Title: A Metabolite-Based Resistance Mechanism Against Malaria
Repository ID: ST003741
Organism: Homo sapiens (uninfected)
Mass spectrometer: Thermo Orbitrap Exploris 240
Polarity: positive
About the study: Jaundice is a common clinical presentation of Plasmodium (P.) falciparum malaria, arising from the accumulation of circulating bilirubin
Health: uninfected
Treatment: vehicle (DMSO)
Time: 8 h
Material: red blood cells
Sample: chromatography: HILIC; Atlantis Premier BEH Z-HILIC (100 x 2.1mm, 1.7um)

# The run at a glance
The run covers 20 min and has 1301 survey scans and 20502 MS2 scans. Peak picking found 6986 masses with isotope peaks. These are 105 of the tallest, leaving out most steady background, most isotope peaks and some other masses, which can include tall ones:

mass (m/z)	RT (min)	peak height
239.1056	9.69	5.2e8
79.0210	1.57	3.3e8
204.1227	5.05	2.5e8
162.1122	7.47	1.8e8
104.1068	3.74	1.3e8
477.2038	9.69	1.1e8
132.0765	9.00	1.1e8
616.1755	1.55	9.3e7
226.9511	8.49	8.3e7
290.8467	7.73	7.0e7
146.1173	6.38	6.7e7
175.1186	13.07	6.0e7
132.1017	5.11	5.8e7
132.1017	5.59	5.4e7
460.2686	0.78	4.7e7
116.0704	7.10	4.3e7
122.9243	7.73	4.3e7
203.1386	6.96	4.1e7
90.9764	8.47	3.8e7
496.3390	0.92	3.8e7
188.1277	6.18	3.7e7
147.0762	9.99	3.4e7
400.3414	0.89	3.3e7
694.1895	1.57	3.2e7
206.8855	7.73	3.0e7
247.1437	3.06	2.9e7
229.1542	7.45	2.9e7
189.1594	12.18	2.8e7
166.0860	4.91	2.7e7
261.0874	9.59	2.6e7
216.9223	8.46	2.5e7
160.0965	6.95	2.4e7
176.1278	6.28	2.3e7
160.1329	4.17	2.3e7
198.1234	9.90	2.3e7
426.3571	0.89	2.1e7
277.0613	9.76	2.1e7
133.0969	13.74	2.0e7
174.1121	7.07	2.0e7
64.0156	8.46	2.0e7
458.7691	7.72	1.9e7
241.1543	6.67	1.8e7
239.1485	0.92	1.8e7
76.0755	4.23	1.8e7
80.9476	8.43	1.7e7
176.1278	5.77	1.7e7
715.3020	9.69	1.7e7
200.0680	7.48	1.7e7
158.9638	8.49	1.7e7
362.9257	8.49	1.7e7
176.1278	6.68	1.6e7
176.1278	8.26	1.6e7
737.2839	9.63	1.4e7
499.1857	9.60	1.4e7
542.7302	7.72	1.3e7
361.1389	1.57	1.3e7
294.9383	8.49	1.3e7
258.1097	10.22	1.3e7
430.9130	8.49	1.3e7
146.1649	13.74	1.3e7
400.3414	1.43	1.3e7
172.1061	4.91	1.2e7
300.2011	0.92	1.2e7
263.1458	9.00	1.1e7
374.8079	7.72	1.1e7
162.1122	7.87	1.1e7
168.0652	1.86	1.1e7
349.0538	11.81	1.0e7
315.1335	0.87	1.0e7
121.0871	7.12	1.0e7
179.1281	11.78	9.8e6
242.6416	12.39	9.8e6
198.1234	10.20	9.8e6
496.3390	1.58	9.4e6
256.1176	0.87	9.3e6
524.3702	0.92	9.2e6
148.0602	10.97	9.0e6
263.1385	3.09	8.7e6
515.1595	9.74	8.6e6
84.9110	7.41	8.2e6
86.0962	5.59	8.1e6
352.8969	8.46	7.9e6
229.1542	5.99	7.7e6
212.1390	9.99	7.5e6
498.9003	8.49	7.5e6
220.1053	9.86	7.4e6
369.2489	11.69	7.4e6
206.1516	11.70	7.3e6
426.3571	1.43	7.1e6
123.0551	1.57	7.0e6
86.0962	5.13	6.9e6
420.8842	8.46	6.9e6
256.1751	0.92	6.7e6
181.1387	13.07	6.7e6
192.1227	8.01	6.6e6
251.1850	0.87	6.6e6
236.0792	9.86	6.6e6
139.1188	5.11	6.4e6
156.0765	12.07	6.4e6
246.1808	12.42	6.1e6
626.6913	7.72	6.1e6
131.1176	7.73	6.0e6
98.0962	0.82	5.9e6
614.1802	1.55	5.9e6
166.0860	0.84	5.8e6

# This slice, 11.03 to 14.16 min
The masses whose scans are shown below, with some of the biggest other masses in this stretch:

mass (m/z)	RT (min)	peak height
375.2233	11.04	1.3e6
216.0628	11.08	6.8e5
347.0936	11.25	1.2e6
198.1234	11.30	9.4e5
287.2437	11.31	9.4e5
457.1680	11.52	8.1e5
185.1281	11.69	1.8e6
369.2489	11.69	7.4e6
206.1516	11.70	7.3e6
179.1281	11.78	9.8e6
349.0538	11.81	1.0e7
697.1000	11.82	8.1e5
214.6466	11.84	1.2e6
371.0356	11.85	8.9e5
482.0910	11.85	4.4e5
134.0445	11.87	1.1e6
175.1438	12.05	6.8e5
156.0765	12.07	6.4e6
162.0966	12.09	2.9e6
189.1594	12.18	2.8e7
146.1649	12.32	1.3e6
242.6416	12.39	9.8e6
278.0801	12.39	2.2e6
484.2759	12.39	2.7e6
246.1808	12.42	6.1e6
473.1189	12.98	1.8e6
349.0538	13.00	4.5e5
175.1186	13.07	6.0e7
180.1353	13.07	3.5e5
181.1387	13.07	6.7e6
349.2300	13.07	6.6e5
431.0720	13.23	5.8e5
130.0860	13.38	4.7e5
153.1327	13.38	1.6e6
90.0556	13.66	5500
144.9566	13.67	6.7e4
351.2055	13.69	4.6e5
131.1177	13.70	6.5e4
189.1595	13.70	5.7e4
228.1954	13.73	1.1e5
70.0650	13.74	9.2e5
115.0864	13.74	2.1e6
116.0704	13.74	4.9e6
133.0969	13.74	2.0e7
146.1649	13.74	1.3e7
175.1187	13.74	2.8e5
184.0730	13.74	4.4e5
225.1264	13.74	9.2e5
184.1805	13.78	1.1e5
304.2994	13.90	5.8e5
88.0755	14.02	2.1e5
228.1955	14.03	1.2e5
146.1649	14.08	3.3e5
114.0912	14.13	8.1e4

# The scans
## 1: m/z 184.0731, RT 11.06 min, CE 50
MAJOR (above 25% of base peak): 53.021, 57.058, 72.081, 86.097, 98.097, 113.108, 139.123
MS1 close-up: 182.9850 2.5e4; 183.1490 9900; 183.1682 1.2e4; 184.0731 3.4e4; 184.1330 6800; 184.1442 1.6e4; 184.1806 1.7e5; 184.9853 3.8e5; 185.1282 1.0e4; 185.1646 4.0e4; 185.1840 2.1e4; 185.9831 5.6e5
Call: Best ion formula, uncertain: C5H15NO4P+. Much of the strong signal is not assigned to this ion. The spectrum may be mixed.

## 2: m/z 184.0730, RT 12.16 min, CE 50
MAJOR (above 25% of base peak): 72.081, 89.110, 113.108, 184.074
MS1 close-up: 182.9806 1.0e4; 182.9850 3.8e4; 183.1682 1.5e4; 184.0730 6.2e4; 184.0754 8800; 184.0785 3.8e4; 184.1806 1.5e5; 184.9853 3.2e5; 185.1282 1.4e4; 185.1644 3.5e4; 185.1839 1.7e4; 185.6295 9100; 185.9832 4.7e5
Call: Composition C5H15NO4P+; not identified further. This scan alone may not settle the call. (p = 0.98) The spectrum may be mixed.
Assigned peaks: 72.081: C4H10N+; 184.074: precursor

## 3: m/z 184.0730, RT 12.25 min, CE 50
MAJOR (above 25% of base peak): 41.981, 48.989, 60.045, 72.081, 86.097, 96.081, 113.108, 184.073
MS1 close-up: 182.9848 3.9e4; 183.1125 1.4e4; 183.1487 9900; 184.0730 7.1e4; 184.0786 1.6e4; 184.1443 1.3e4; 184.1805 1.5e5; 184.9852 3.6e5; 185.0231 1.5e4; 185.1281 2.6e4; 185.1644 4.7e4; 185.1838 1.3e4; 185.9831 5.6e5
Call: Best ion formula, uncertain: C5H15NO4P+. (p = 0.73) The spectrum may be mixed.
Assigned peaks: 60.045: C2H6NO+; 72.081: C4H10N+; 86.097: C5H12N+ loss of H3PO4; 184.073: precursor

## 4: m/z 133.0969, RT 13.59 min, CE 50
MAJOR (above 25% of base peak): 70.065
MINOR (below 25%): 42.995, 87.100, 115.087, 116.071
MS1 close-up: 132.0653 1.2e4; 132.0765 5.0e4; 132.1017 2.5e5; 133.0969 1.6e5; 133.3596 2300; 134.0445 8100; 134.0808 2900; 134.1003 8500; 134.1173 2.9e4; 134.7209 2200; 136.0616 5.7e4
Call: [M+H]+ of C5H12N2O2, probably Ornithine, NCCCC(N)C(=O)O. (p = 0.83).
Chance of each structure for C5H12N2O2 [M+H]+: Ornithine, NCCCC(N)C(=O)O 0.83; other 0.17
Assigned peaks: 70.065: C4H8N+ loss of CH5NO2; 116.071: C5H10NO2+ loss of NH3

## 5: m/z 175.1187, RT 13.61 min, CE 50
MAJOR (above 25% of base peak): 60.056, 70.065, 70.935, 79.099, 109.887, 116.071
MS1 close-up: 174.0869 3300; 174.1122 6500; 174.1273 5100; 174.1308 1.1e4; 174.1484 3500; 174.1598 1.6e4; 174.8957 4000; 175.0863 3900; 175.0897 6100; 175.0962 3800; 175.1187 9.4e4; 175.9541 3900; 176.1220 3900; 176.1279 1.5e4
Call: [M+H]+ of C6H14N4O2, probably Arginine, NC(N)=NCCCC(N)C(=O)O. (p = 0.85). Class: Carboxylic acids and derivatives.
Chance of each structure for C6H14N4O2 [M+H]+: Arginine, NC(N)=NCCCC(N)C(=O)O 0.85; other 0.15
Assigned peaks: 70.065: C4H8N+; 116.071: C5H10NO2+ (piece *CCCC(N)C(=O)O)

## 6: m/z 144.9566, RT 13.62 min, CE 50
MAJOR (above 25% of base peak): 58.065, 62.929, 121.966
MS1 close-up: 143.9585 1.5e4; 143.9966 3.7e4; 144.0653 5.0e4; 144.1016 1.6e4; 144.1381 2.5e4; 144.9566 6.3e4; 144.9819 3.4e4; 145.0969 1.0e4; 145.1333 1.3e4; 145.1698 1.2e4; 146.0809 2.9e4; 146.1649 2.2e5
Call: Reads as inorganic or metal-containing ion. (p = 0.80) The spectrum may be mixed.

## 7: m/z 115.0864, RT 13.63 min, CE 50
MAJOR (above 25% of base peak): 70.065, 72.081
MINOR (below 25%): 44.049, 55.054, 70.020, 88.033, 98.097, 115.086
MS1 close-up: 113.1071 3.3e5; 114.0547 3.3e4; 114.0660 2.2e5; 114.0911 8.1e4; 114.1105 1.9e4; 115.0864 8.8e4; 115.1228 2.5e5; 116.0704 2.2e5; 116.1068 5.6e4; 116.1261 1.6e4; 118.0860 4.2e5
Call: Elutes with scan 4, and together they fit one molecule, C5H12N2O2, as [M+H]+ there and [M+H-H2O]+ here. That would make the ion C5H11N2O+.
Assigned peaks: 44.049: C2H6N+ loss of C3H5NO; 55.054: C4H7+ loss of CH4N2O; 70.065: C4H8N+ loss of CH3NO; 72.081: C4H10N+ loss of HNCO; 115.086: precursor

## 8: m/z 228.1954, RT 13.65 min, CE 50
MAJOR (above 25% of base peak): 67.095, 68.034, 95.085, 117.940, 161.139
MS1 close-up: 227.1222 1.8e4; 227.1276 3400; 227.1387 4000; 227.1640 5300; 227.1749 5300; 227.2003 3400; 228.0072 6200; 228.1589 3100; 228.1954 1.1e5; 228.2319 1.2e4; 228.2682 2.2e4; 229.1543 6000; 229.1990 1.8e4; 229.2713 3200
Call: Composition C13H26NO2+; not identified further. Much of the strong signal is not assigned to this ion.

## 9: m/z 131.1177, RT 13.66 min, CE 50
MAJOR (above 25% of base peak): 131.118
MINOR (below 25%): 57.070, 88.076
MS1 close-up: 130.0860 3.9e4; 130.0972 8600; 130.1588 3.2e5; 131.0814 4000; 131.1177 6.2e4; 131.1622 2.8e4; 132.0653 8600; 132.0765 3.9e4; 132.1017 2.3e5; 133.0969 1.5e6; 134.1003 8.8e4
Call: Ion C6H15N2O+, likely [M+H]+ of C6H14N2O; structure open. (p = 0.85).
Assigned peaks: 57.070: C4H9+ loss of C2H6N2O; 88.076: C4H10NO+ loss of C2H5N; 131.118: precursor

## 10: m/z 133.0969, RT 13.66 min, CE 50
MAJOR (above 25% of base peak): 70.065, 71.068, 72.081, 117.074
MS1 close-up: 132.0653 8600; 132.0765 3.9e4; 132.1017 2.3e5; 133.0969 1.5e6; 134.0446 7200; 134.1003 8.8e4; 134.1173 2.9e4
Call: Ion C5H13N2O2+, likely [M+H]+ of C5H12N2O2; structure open. Much of the strong signal is not assigned to this ion.

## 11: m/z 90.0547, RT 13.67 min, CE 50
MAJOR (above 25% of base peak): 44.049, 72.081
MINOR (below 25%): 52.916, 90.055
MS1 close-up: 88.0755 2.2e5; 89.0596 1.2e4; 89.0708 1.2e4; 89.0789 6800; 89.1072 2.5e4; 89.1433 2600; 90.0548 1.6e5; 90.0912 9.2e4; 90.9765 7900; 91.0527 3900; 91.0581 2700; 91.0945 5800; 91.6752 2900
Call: Ion C3H8NO2+, likely [M+H]+ of C3H7NO2; structure open. (p = 0.71).
Chance of each structure for C3H7NO2 [M+H]+: beta-Alanine, NCCC(=O)O 0.14; Alanine, CC(N)C(=O)O 0.03; other 0.83
Assigned peaks: 44.049: C2H6N+ loss of CH2O2; 90.055: precursor

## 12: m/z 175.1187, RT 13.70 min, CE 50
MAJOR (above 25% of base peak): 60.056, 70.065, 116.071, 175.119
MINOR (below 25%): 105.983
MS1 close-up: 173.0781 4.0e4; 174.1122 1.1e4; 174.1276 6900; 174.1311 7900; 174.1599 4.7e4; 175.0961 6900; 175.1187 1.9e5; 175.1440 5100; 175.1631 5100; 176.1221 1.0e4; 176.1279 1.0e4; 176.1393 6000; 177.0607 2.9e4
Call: Tentatively Arginine, NC(N)=NCCCC(N)C(=O)O or a related isomer (C6H14N4O2, [M+H]+). (p = 0.60).
Chance of each structure for C6H14N4O2 [M+H]+: Arginine, NC(N)=NCCCC(N)C(=O)O 0.43; other 0.57
Assigned peaks: 70.065: C4H8N+; 116.071: C5H10NO2+ loss of CH5N3; 175.119: precursor

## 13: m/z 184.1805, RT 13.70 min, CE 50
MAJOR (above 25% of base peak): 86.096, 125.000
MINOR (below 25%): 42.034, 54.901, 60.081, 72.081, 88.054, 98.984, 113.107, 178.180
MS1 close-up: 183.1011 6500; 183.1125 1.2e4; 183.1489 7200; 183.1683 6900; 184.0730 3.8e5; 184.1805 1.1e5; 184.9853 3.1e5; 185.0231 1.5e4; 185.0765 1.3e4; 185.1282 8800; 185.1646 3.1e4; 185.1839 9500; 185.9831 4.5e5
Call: Best ion formula, uncertain: C10H22N3+. (p = 0.84) The spectrum may be mixed.
Assigned peaks: 42.034: C2H4N+; 60.081: C3H10N+; 72.081: C4H10N+; 86.096: C5H12N+ loss of C5H10N2; 113.107: C6H13N2+ loss of C4H9N

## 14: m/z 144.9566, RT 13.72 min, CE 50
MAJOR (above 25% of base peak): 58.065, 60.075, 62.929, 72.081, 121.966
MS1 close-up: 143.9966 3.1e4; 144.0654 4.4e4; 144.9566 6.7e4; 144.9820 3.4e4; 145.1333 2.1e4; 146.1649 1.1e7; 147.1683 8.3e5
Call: Reads as inorganic or metal-containing ion. This scan alone may not settle the call. (p = 0.78) The spectrum may be mixed.

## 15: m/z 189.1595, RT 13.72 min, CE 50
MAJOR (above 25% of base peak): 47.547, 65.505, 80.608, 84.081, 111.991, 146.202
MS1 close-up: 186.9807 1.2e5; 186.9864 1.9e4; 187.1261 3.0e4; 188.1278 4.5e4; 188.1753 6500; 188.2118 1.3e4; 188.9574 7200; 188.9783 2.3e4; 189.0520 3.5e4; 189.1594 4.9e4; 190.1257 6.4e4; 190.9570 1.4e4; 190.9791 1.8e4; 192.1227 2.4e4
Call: Composition C9H21N2O2+; not identified further. Another ion of the same compound would help confirm this. Much of the strong signal is not assigned to this ion. The spectrum may be mixed.

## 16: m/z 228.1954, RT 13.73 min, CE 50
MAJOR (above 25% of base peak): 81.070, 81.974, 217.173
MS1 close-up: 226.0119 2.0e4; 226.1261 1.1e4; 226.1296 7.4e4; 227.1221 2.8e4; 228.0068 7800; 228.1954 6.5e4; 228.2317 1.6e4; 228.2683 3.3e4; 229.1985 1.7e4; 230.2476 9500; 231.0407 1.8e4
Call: Composition C13H26NO2+; not identified further.

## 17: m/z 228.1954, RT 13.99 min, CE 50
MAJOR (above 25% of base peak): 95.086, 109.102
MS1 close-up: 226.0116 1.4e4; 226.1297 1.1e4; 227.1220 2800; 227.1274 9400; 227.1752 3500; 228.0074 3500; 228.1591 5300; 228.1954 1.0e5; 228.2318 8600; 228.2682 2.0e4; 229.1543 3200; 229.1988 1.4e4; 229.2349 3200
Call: Composition C13H26NO2+; not identified further. (p = 0.99).
Assigned peaks: 95.086: C7H11+; 109.102: C8H13+

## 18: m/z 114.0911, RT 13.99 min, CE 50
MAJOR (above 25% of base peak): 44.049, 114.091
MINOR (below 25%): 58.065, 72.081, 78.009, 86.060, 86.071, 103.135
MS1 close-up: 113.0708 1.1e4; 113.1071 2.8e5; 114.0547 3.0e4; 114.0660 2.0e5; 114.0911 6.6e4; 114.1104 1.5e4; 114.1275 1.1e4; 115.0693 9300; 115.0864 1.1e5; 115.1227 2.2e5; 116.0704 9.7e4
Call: Composition C6H12NO+; not identified further. (p = 0.97).
Assigned peaks: 44.049: C2H6N+ loss of C4H6O; 58.065: C3H8N+ loss of C3H4O; 72.081: C4H10N+ loss of C2H2O; 86.060: C4H8NO+ loss of C2H4; 114.091: precursor

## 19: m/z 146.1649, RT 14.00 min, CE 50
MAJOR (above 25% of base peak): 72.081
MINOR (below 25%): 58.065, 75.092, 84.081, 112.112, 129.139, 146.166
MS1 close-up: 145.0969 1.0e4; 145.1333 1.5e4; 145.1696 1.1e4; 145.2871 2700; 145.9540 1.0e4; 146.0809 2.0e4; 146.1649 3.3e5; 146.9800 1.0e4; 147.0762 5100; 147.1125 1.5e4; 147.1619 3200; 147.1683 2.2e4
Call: Putatively spermidine (C7H19N3, [M+H]+): NCCCNCCCCN.
Assigned peaks: 58.065: C3H8N+ loss of C4H12N2; 72.081: C4H10N+ (piece *CCCCN); 75.092: C3H11N2+ loss of C4H9N; 129.139: C7H17N2+ loss of NH3; 146.166: precursor

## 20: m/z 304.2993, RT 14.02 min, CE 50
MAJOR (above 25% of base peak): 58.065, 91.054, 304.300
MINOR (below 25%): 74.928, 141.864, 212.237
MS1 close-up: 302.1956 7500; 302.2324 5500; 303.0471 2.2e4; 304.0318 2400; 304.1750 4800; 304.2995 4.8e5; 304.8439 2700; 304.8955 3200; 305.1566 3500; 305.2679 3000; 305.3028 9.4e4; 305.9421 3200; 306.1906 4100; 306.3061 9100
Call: Composition C21H38N+; not identified further. (p = 1.00). Class: Benzene and substituted derivatives.
Assigned peaks: 58.065: C3H8N+; 91.054: C7H7+; 212.237: C14H30N+ loss of C7H8; 304.300: precursor

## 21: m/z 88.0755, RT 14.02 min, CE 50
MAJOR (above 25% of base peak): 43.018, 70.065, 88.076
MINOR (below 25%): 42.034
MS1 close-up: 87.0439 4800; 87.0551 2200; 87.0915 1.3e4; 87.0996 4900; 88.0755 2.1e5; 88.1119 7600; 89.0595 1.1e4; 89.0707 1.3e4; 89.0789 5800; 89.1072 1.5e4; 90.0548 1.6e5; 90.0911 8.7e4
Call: Ion C4H10NO+, likely [M+H]+ of C4H9NO; structure open. (p = 0.92).
Chance of each structure for C4H9NO [M+H]+: Dimethylacetamide, CC(=O)N(C)C 0.19; N-ethylacetamide, CCNC(C)=O 0.06; 2-(1-Aziridinyl)ethanol, OCCN1CC1 0.04; other 0.71
Assigned peaks: 42.034: C2H4N+ loss of C2H6O; 43.018: C2H3O+ loss of C2H7N; 70.065: C4H8N+ loss of H2O; 88.076: precursor

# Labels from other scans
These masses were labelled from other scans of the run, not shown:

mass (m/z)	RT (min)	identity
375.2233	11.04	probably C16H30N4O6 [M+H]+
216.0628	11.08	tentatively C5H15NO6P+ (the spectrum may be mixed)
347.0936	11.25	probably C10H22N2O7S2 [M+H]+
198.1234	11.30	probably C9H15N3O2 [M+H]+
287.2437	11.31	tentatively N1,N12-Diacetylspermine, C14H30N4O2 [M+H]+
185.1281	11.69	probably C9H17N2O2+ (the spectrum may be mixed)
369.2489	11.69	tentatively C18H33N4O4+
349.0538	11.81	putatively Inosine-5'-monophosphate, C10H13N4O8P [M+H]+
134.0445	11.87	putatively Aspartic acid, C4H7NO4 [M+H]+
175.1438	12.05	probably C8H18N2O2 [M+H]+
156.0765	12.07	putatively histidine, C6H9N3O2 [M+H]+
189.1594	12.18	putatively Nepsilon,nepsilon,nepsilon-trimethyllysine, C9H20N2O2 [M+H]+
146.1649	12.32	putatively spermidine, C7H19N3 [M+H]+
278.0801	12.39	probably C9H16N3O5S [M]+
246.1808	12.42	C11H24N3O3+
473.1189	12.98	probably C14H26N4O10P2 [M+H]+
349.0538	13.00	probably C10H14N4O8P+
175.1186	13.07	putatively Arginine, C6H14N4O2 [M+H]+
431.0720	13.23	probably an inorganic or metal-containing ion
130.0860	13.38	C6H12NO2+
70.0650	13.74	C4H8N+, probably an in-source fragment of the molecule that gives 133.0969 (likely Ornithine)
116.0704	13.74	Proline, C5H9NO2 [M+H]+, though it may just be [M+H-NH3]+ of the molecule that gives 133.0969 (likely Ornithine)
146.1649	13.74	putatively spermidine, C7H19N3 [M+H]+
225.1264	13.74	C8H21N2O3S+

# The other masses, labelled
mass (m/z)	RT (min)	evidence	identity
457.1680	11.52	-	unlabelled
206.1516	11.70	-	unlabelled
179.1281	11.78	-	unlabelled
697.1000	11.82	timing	probably [2M+H]+ of the molecule that gives 349.0538 (putatively Inosine-5'-monophosphate)
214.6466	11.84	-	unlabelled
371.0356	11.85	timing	probably [M+Na]+ of the molecule that gives 349.0538 (putatively Inosine-5'-monophosphate)
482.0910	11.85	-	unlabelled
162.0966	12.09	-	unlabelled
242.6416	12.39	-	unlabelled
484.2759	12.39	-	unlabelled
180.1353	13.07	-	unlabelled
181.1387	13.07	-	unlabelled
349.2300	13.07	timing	probably [2M+H]+ of the molecule that gives 175.1186 (putatively Arginine)
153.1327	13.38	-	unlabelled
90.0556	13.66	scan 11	probably C3H7NO2 [M+H]+
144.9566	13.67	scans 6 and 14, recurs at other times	probably an inorganic or metal-containing ion (perhaps background, or a peak's tail)
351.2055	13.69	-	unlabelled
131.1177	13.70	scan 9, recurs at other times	probably C6H14N2O [M+H]+ (perhaps background, or a peak's tail)
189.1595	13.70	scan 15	probably C9H21N2O2+ (the spectrum may be mixed)
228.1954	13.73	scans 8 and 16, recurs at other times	probably C13H26NO2+ (the spectrum may be mixed) (perhaps background, or a peak's tail)
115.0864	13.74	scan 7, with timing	probably [M+H-H2O]+ of the molecule that gives 133.0969 (likely Ornithine)
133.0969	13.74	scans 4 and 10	likely Ornithine, C5H12N2O2 [M+H]+
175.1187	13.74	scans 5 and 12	likely Arginine, C6H14N4O2 [M+H]+
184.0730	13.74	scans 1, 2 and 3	tentatively C5H15NO4P+ (the spectrum may be mixed)
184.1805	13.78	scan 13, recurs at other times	tentatively C10H22N3+ (the spectrum may be mixed) (perhaps background, or a peak's tail)
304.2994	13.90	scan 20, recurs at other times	C21H38N+ (perhaps background, or a peak's tail)
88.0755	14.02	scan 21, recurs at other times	probably C4H9NO [M+H]+ (perhaps background, or a peak's tail)
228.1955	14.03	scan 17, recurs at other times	C13H26NO2+ (perhaps background, or a peak's tail)
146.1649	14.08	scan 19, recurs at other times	putatively spermidine, C7H19N3 [M+H]+ (perhaps background, or a peak's tail)
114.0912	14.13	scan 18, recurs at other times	C6H12NO+ (perhaps background, or a peak's tail)

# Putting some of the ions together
- At 11.81 min, 3 masses probably come from one molecule, putatively Inosine-5'-monophosphate (C10H13N4O8P): 349.0538 [M+H]+, 371.0356 [M+Na]+ and 697.1000 [2M+H]+.
- At 13.07 min, 2 masses probably come from one molecule, putatively Arginine (C6H14N4O2): 175.1186 [M+H]+ and 349.2300 [2M+H]+.
- At 13.74 min, 3 masses probably come from one molecule, likely Ornithine (C5H12N2O2): 133.0969 [M+H]+, 115.0864 [M+H-H2O]+ and 70.0650 fragment.